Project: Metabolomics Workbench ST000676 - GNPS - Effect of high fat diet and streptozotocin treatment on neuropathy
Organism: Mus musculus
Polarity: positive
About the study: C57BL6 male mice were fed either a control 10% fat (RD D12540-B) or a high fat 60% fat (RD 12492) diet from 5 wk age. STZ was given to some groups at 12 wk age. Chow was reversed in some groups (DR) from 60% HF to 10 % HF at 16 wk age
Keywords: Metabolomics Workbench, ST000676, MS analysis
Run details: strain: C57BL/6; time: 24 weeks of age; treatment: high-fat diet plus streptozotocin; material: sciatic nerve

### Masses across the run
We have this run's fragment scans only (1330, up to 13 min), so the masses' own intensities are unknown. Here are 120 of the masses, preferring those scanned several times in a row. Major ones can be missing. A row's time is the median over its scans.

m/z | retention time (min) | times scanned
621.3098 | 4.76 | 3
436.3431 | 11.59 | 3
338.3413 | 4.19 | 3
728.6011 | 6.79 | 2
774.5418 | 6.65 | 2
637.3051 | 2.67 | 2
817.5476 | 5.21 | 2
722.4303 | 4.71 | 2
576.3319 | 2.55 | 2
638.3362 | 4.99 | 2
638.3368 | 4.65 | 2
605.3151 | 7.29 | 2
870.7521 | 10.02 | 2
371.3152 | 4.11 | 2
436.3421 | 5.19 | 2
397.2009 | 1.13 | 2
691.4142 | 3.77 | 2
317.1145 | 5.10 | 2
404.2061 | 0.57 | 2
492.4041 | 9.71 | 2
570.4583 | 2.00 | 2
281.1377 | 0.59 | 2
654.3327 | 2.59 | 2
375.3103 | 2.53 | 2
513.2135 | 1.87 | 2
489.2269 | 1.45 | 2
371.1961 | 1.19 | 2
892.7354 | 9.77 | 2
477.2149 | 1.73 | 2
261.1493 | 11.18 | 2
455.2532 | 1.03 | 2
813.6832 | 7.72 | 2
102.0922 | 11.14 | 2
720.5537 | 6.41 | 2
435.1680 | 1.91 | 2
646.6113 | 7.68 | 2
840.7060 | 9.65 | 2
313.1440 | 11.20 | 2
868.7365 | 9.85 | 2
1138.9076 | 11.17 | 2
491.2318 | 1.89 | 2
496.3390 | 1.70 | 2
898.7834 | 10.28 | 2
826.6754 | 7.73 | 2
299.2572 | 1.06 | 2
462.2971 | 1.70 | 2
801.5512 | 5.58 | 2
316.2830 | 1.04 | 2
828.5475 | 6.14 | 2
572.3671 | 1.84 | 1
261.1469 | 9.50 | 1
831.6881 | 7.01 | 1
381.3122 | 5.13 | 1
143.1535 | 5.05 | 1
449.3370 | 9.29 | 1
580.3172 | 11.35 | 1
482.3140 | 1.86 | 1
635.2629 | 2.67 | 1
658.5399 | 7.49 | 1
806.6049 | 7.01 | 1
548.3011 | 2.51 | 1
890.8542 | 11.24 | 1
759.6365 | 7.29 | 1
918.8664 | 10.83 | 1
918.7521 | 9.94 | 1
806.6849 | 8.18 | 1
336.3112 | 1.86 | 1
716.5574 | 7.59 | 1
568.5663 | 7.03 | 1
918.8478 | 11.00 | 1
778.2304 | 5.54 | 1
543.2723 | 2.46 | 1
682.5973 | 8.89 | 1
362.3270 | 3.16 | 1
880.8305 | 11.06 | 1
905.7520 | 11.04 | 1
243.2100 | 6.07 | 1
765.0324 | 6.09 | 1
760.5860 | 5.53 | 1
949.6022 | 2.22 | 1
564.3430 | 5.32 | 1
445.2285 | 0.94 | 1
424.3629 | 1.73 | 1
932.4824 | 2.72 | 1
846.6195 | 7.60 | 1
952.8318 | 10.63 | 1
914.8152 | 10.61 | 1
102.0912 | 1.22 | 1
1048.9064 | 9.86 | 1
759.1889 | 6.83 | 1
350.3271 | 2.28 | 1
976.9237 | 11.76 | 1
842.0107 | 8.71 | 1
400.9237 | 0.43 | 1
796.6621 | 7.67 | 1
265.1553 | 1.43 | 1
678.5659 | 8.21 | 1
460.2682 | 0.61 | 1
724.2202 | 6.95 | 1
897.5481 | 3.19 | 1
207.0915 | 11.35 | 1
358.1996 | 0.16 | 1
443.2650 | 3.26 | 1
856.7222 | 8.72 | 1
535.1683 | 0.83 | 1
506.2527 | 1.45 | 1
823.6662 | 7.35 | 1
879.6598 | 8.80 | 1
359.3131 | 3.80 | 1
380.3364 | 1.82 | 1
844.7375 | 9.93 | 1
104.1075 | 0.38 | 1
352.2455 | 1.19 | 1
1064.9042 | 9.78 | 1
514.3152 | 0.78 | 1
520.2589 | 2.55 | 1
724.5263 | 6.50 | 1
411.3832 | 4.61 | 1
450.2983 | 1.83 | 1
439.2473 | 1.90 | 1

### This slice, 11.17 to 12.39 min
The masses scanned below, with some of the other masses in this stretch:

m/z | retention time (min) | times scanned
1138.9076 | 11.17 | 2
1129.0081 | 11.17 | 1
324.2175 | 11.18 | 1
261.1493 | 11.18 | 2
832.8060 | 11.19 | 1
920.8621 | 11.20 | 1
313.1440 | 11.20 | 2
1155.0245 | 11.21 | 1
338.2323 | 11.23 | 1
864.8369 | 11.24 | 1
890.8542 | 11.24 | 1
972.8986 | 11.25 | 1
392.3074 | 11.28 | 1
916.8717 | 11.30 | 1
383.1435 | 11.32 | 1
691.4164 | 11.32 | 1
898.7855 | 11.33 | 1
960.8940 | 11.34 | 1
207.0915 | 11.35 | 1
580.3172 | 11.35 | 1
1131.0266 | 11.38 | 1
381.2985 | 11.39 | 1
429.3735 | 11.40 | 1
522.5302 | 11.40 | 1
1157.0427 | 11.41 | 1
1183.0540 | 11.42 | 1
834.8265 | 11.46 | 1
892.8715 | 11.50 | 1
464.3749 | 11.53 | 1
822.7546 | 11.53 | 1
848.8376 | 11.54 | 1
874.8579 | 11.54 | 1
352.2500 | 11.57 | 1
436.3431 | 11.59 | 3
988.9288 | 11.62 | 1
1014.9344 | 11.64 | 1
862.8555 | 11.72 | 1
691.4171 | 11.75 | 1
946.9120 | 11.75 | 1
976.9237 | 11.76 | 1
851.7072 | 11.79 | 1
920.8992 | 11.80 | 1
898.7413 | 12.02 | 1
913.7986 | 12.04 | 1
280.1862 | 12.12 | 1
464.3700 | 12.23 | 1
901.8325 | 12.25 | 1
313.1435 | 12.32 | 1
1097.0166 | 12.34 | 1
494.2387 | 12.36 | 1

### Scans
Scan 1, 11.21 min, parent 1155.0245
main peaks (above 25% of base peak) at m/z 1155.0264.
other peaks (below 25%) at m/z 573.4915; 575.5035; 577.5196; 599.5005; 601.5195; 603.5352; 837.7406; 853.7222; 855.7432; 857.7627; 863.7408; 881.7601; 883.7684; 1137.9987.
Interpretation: Ion C73H136NO8+, likely [M+NH4]+ of C73H132O8; structure open. Likely class: Glycerolipids.
Peaks: 853.7222: C55H97O6+; 855.7432: C55H99O6+; 857.7627: C55H101O6+; 881.7601: C57H101O6+; 1137.9987: C73H133O8+ (loss of NH3); 1155.0264: precursor
Ranked candidates for C73H132O8 [M+NH4]+: 0.22 CCCCCC=CCC=CCCCCCCCC(=O)OCC(COC(=O)CCCCCCCC=CCC=CCCCCC)OC(=O)CCCCCCCC(CCCCCCCCC)OC(=O)CCCCCCCCCCCCCCC; 0.18 CCCCCC=CCC=CCCCCCCCC(=O)OCC(COC(=O)CCCCCCCC=CCC=CCCCCC)OC(=O)CCCCCC(CCCCCCCCCCC)OC(=O)CCCCCCCCCCCCCCC; 0.13 CCCCCC=CCC=CCCCCCCCC(=O)OCC(COC(=O)CCCCCCCC=CCC=CCCCCC)OC(=O)CCCC(CCCCCCCCCCCCC)OC(=O)CCCCCCCCCCCCCCC; 0.47 not listed

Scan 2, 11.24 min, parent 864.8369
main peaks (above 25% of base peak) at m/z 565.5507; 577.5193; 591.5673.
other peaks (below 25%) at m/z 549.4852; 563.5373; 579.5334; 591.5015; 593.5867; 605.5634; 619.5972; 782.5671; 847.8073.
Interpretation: Best ion formula, uncertain: C55H110NO5+.
Peaks: 563.5373: C37H71O3+; 591.5673: C39H75O3+; 593.5867: C39H77O3+; 847.8073: C55H107O5+ (loss of NH3)

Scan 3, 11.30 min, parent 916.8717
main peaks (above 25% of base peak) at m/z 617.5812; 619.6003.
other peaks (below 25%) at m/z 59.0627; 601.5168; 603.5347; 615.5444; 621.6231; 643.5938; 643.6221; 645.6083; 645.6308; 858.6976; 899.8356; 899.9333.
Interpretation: Best ion formula, uncertain: C59H114NO5+. A better scan would help confirm this.

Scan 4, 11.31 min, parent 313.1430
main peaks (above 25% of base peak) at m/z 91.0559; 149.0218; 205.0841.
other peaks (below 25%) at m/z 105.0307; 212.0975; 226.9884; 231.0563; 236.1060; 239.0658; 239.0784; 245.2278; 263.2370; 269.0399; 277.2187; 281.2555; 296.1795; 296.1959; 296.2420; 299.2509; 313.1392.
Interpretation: Composition C19H21O4+; not identified further. A better scan would help confirm this.

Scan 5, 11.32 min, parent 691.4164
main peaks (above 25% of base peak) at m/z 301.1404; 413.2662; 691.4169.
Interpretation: Best ion formula, uncertain: C40H60NaO8+.
Peaks: 301.1404: C16H22NaO4+; 691.4169: precursor

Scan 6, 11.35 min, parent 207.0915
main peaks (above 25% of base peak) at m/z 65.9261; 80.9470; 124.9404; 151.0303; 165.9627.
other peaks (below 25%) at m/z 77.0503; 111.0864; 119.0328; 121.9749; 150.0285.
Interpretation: Likely inorganic or metal-containing ion. A better scan would help confirm this.

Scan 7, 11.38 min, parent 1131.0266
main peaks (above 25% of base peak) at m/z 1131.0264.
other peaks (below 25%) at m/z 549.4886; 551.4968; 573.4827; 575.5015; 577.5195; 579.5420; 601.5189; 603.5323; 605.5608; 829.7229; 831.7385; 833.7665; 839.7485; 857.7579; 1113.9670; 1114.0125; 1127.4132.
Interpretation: Ion C71H136NO8+, likely [M+NH4]+ of C71H132O8; structure open.

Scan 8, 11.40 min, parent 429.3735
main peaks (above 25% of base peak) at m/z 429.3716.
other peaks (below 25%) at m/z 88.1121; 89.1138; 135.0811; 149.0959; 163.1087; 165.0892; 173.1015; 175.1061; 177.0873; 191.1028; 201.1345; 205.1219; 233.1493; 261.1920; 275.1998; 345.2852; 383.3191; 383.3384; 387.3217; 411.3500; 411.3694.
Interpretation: Best ion formula, uncertain: C29H49O2+.

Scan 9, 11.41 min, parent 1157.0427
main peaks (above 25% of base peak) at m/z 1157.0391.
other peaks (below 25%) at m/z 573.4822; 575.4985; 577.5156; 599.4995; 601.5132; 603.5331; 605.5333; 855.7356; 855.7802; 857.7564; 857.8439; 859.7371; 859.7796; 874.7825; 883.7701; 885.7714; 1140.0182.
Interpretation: Ion C73H138NO8+, likely [M+NH4]+ of C73H134O8; structure open.

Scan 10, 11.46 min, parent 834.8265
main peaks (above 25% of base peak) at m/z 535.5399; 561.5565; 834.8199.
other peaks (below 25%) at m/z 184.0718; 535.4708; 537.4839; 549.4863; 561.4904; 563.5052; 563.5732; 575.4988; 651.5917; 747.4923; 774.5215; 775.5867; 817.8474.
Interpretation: Best ion formula, uncertain: C54H108NO4+. Another ion of the same compound would help confirm this.

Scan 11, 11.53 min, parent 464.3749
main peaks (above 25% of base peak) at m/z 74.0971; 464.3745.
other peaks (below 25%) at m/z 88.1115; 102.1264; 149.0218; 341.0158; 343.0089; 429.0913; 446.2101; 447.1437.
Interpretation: Best ion formula, uncertain: C28H50NO4+. Likely class: Steroids and steroid derivatives.
Peaks: 74.0971: C4H12N+; 88.1115: C5H14N+; 464.3745: precursor

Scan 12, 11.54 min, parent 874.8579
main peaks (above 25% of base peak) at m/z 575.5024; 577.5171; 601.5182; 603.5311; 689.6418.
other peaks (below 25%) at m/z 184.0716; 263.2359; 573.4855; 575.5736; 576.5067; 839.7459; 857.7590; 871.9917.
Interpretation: Best ion formula, uncertain: C57H112NO4+. Another ion of the same compound would help confirm this.

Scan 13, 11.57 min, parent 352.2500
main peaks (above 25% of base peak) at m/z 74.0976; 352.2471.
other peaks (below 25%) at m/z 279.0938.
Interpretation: Best ion formula, uncertain: C20H34NO4+. A better scan would help confirm this.

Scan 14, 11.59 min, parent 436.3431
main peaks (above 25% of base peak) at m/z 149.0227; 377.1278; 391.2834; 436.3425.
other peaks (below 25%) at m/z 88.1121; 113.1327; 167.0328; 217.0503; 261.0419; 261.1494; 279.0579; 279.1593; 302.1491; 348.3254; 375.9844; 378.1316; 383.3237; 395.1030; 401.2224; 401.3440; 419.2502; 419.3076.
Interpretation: Ion C26H46NO4+, likely [M+NH4]+ of C26H42O4; structure open. Likely class: Benzene and substituted derivatives. A better scan would help confirm this.
Peaks: 113.1327: C8H17+; 149.0227: C8H5O3+; 167.0328: C8H7O4+; 279.1593: C16H23O4+; 348.3254: C23H42NO+ (loss of C3H4O3); 391.2834: C24H39O4+ (loss of C2H7N); 436.3425: precursor

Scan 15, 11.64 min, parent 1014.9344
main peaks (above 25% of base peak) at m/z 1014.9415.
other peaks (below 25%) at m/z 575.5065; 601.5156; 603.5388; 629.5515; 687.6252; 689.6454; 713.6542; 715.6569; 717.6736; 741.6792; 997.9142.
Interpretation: Best ion formula, uncertain: C65H124NO6+.
Peaks: 601.5156: C39H69O4+; 629.5515: C41H73O4+; 687.6252: C45H83O4+; 689.6454: C45H85O4+; 715.6569: C47H87O4+; 717.6736: C47H89O4+; 997.9142: C65H121O6+ (loss of NH3); 1014.9415: precursor

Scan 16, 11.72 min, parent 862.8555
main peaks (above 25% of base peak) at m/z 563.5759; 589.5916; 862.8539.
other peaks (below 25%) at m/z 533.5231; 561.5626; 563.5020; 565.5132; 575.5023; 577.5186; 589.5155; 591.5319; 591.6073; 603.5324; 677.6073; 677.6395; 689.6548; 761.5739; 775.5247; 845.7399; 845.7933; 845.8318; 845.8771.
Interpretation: Best ion formula, uncertain: C56H112NO4+. Another ion of the same compound would help confirm this.
Peaks: 561.5626: C38H73O2+; 563.5759: C38H75O2+; 589.5916: C40H77O2+; 591.6073: C40H79O2+; 845.8318: C56H109O4+ (loss of NH3); 862.8539: precursor

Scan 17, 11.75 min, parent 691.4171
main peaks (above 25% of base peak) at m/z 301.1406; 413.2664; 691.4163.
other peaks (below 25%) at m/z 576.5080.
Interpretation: Best ion formula, uncertain: C40H60NaO8+.
Peaks: 301.1406: C16H22NaO4+; 691.4163: precursor

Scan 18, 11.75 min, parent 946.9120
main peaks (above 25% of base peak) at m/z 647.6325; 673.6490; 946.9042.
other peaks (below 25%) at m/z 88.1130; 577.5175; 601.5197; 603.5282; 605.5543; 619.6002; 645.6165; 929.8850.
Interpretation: Formula only (level 4): C61H116O5, [M+NH4]+.
Peaks: 577.5175: C37H69O4+; 619.6002: C41H79O3+; 645.6165: C43H81O3+; 647.6325: C43H83O3+; 673.6490: C45H85O3+; 929.8850: C61H117O5+ (loss of NH3); 946.9042: precursor

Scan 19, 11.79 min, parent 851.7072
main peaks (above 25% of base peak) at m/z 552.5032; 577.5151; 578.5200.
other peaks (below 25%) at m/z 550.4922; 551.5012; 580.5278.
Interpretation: Best ion formula, uncertain: C53H96NaO6+. Another ion of the same compound would help confirm this.

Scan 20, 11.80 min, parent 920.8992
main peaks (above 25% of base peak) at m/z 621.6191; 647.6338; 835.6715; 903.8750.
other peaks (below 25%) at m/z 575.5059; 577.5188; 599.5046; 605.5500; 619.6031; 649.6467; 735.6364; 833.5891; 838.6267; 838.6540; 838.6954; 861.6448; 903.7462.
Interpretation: Mass differences fit NH3 to 903.8750. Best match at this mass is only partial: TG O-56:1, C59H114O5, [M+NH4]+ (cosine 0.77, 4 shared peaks).

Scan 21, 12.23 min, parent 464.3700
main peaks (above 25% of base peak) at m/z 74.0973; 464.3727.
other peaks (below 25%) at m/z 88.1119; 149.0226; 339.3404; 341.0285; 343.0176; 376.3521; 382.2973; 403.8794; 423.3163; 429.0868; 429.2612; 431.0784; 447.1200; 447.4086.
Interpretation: Best ion formula, uncertain: C28H50NO4+. A better scan would help confirm this.
Peaks: 74.0973: C4H12N+; 464.3727: precursor

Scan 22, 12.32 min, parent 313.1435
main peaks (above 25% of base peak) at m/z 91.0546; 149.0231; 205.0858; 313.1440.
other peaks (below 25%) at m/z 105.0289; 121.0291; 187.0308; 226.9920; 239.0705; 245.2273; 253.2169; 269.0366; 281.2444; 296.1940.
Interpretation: [M+H]+ of C19H20O4; probably Benzyl butyl phthalate, CCCCOC(=O)c1ccccc1C(=O)OCc1ccccc1 or a near isomer. Likely class: Benzene and substituted derivatives.
Peaks: 91.0546: C7H7+; 149.0231: C8H5O3+; 205.0858: C12H13O3+; 239.0705: C15H11O3+ (loss of C4H10O); 313.1440: precursor
Ranked candidates for C19H20O4 [M+H]+: 0.44 Benzyl butyl phthalate, CCCCOC(=O)c1ccccc1C(=O)OCc1ccccc1; 0.56 not listed

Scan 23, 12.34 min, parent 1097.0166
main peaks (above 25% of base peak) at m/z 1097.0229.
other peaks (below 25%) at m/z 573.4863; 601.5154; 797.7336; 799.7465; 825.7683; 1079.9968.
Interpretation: Composition C71H134NO6+; not identified further.

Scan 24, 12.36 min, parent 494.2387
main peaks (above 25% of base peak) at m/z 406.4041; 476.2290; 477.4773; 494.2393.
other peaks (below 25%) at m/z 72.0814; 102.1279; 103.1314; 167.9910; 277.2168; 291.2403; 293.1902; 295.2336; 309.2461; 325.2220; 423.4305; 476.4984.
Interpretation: Mass differences fit H2O to 476.2290. Low-mass fragments fit 102.1279 C6H16N+.

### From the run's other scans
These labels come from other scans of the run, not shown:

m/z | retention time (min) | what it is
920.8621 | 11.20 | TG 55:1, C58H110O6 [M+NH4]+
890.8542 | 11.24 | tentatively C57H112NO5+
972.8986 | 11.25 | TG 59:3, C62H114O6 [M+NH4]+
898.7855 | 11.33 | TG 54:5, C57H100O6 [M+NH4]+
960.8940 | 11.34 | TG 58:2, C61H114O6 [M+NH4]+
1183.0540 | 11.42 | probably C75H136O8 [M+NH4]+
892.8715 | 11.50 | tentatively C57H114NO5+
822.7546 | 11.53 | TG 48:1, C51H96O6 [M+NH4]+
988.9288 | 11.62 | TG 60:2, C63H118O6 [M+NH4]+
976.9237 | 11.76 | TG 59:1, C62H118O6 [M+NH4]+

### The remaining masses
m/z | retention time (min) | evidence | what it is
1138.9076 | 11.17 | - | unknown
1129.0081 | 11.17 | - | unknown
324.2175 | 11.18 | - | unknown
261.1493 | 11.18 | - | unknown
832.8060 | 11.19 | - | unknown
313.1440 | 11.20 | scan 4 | probably C19H21O4+
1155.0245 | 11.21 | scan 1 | probably C73H132O8 [M+NH4]+
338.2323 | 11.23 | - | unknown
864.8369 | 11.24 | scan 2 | tentatively C55H110NO5+
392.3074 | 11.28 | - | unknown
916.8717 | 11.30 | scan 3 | tentatively C59H114NO5+
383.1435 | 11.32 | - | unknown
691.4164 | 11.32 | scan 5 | tentatively C40H60NaO8+
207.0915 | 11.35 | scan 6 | probably an inorganic or metal-containing ion
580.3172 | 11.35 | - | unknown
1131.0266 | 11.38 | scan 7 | probably C71H132O8 [M+NH4]+
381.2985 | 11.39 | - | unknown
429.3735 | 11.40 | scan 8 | tentatively C29H49O2+
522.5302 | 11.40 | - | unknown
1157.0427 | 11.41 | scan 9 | probably C73H134O8 [M+NH4]+
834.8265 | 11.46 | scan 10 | tentatively C54H108NO4+
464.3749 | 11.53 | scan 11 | tentatively C28H50NO4+
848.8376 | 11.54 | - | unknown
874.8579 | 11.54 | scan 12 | tentatively C57H112NO4+
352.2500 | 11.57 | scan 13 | tentatively C20H34NO4+
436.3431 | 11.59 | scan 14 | probably C26H42O4 [M+NH4]+
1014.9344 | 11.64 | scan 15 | tentatively C65H124NO6+
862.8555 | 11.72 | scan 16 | tentatively C56H112NO4+
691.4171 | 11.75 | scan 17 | tentatively C40H60NaO8+
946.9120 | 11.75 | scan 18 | probably C61H116O5 [M+NH4]+
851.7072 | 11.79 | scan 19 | tentatively C53H96NaO6+
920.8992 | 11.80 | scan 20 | unknown
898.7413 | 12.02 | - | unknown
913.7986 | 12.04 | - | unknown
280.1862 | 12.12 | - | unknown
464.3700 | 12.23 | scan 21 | tentatively C28H50NO4+
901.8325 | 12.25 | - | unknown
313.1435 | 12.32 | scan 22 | likely Benzyl butyl phthalate or an isomer, C19H20O4 [M+H]+, usually a lab contaminant
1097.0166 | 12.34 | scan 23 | probably C71H134NO6+
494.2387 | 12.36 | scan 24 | unknown